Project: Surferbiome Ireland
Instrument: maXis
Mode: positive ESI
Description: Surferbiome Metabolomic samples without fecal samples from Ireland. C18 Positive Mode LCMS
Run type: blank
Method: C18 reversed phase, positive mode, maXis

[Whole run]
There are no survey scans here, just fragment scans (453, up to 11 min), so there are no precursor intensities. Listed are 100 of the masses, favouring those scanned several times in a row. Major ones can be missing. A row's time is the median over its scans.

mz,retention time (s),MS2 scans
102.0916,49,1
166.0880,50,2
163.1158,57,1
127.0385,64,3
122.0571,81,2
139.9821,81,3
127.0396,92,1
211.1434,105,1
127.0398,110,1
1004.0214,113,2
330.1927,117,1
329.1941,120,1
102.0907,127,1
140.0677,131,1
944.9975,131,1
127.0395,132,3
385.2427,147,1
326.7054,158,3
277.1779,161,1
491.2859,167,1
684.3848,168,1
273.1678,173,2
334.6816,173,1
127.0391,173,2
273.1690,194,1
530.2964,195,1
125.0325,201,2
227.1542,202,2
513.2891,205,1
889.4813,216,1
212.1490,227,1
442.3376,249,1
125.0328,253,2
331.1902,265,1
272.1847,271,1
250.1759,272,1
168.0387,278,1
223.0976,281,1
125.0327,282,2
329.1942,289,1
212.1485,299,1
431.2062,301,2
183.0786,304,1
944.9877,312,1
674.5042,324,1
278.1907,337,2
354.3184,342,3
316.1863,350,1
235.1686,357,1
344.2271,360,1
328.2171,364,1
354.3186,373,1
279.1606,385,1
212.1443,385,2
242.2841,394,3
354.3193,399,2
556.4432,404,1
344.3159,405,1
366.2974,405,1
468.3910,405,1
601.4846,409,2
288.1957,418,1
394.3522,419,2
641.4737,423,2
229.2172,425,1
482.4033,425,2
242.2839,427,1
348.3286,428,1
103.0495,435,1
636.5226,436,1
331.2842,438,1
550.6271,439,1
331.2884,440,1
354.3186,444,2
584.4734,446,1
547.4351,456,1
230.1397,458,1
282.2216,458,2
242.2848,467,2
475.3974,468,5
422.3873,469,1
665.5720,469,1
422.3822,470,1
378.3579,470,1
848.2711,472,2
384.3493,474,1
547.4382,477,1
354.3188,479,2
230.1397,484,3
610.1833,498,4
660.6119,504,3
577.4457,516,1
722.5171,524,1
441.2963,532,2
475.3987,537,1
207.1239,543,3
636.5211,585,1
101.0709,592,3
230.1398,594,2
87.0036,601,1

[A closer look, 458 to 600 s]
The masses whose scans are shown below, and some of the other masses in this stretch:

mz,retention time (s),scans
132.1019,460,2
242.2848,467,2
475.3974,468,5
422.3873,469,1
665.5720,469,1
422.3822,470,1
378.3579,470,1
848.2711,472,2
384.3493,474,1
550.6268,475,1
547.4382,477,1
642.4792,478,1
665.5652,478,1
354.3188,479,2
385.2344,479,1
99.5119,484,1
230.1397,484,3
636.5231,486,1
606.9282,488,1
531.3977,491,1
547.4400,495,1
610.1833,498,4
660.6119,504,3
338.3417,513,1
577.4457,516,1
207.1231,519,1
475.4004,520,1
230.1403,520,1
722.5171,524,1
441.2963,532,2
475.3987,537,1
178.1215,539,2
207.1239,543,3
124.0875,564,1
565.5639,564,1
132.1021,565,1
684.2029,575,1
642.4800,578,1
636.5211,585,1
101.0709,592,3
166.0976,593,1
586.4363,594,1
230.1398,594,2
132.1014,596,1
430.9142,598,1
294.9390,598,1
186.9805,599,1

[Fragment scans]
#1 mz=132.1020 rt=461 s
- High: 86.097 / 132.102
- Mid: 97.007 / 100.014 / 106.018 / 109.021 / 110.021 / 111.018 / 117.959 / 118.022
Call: Ion C6H14NO2+, likely [M+H]+ of C6H13NO2; structure open.

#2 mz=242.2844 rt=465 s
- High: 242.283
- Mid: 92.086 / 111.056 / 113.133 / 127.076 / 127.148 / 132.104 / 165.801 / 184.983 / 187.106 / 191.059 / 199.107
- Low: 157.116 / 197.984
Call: Ion formula probably C16H36N+.

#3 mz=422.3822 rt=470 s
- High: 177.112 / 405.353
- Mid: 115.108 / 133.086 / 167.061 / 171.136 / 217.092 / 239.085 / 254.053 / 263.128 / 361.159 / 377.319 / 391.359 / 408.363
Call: Ion formula probably C23H52NO5+. This scan alone may not settle the call. Much of the strong signal is not assigned to this ion.

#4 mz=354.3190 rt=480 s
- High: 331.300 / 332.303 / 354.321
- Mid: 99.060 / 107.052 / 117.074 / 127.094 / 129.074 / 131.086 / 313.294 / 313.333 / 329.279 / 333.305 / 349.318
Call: Fragments with one fitting formula: 131.086 C10H11+.

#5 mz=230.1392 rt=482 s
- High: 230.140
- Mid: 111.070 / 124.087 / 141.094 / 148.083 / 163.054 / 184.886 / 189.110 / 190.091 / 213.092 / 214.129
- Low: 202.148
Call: Ion formula probably C12H16N5+. This spectrum alone may not be enough to confirm it. Much of the strong signal is not assigned to this ion.

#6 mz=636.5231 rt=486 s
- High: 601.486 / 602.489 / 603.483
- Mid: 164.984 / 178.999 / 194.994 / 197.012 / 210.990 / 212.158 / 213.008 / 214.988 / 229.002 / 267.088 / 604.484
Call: Neutral losses: H2O + NH3 to 601.486.

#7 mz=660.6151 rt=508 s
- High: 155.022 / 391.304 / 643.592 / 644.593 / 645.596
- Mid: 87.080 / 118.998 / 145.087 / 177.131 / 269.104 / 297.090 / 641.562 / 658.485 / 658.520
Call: Ion formula probably C39H82NO6+.

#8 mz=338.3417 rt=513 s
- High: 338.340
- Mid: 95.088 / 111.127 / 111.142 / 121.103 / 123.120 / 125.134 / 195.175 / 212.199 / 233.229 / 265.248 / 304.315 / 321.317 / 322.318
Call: Ion formula probably C22H44NO+. Much of the strong signal is not assigned to this ion.

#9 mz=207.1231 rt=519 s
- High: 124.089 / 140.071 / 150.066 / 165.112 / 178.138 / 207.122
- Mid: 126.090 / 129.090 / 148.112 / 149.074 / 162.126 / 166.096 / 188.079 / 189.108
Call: Neutral losses: C2H2O to 165.112.

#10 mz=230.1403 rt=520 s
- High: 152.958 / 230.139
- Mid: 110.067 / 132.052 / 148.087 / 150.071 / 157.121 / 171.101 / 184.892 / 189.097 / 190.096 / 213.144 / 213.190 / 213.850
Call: Ion formula probably C12H16N5+. This spectrum alone may not be enough to confirm it. Much of the strong signal is not assigned to this ion.

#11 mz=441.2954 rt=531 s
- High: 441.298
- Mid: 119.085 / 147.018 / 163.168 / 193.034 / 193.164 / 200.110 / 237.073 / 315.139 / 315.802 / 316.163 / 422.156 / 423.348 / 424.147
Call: Fragments with one fitting formula: 119.085 C9H11+.

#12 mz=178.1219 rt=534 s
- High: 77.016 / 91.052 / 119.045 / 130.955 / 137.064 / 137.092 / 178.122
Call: Ion formula probably C11H16NO+. This scan alone may not settle the call.

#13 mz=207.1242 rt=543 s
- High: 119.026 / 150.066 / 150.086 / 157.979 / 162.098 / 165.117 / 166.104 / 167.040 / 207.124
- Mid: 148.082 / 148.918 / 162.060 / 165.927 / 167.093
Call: Ion formula probably C10H15N4O+. This ion alone may not settle the call. Much of the strong signal is not assigned to this ion.

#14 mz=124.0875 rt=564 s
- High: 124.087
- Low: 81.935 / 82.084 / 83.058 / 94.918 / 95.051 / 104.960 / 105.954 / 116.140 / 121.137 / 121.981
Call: Ion formula probably C6H10N3+. This scan alone may not settle the call.

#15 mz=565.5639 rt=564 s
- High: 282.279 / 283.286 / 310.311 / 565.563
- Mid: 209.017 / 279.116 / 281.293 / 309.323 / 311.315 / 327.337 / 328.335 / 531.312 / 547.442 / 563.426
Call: [M+H]+ of C36H72N2O2; a weak lead is N-[2-(hexadecanoylamino)ethyl]octadecanamide, CCCCCCCCCCCCCCCCCC(=O)NCCNC(=O)CCCCCCCCCCCCCCC or something close to it. This scan alone may not settle the call. Confidence 0.61.
Annotated peaks:
- 281.293 = C18H37N2+
- 282.279 = C18H36NO+
- 310.311 = C20H40NO+
- 327.337 = C20H43N2O+
- 565.563 = C36H73N2O2+ precursor

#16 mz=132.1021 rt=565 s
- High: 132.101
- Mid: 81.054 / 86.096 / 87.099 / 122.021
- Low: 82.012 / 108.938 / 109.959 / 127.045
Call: Ion C6H14NO2+, likely [M+H]+ of C6H13NO2; structure open.

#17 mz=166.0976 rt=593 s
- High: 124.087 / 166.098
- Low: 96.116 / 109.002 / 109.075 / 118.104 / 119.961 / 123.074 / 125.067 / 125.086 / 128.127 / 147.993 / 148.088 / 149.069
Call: Ion C8H12N3O+, likely [M+H]+ of C8H11N3O; structure open. Confidence 0.81.
Possible structures for C8H11N3O [M+H]+ (probability):
- CC(=O)Nc1nc(N)ccc1C (in silico) 0.04
- 3-(4-amino-2-oxopyrrolidin-1-yl)but-2-enenitrile, CC(=CC#N)N1CC(N)CC1=O 0.03
- CC(=O)Nc1ccc(C)c(N)n1 (in silico) 0.03
- CC(=O)Nc1cc(C)cc(N)n1 (in silico) 0.03
- other 0.87
Annotated peaks:
- 124.087 = C6H10N3+ (C2H2O lost)
- 166.098 = C8H12N3O+ precursor

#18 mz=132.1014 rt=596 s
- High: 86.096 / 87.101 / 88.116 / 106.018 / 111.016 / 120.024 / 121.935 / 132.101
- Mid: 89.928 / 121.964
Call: Ion formula C6H14NO2+; adduct and structure open. This scan alone may not settle the call. Much of the strong signal is not assigned to this ion.

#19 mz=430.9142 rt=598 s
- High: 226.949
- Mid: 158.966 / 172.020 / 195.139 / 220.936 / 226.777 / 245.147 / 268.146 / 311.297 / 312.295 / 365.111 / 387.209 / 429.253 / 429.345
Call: Reads as salt cluster ion. This scan alone may not settle the call. Confidence 0.52.

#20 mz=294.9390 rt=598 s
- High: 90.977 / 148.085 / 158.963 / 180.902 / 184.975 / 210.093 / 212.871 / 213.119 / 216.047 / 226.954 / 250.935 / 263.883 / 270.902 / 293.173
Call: Reads as salt cluster ion. This scan alone may not settle the call. Confidence 0.76.

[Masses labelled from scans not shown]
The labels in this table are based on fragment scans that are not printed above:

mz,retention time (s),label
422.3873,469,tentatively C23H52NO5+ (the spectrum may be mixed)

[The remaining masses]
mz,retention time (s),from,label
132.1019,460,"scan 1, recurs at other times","probably C6H13NO2 [M+H]+ (perhaps background, or a peak's tail)"
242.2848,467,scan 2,tentatively C16H36N+
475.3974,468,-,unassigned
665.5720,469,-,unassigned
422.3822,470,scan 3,tentatively C23H52NO5+ (the spectrum may be mixed)
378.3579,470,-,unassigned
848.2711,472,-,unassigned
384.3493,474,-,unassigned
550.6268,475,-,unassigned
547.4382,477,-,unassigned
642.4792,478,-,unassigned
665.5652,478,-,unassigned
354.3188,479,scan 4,unassigned
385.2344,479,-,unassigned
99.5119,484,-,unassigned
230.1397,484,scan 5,tentatively C12H16N5+ (the spectrum may be mixed)
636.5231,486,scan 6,unassigned
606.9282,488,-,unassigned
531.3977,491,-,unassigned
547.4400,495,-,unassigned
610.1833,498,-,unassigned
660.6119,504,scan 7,tentatively C39H82NO6+
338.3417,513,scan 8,tentatively C22H44NO+ (the spectrum may be mixed)
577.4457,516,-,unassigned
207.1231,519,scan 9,unassigned
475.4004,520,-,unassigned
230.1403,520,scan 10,tentatively C12H16N5+ (the spectrum may be mixed)
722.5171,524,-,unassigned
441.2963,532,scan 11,unassigned
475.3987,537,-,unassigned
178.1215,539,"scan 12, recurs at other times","tentatively C11H16NO+ (perhaps background, or a peak's tail)"
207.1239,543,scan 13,tentatively C10H15N4O+ (the spectrum may be mixed)
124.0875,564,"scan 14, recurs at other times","tentatively C6H10N3+ (perhaps background, or a peak's tail)"
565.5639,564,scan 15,"tentatively N-[2-(hexadecanoylamino)ethyl]octadecanamide or an isomer, C36H72N2O2 [M+H]+, usually a lab contaminant"
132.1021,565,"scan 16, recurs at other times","probably C6H13NO2 [M+H]+ (perhaps background, or a peak's tail)"
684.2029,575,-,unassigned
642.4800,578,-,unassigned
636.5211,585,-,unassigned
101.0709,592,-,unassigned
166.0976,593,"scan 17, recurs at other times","probably C8H11N3O [M+H]+ (perhaps background, or a peak's tail)"
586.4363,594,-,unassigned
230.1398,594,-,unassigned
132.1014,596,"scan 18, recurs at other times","probably C6H14NO2+ (the spectrum may be mixed) (perhaps background, or a peak's tail)"
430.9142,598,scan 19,probably a salt cluster ion
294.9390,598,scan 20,probably a salt cluster ion
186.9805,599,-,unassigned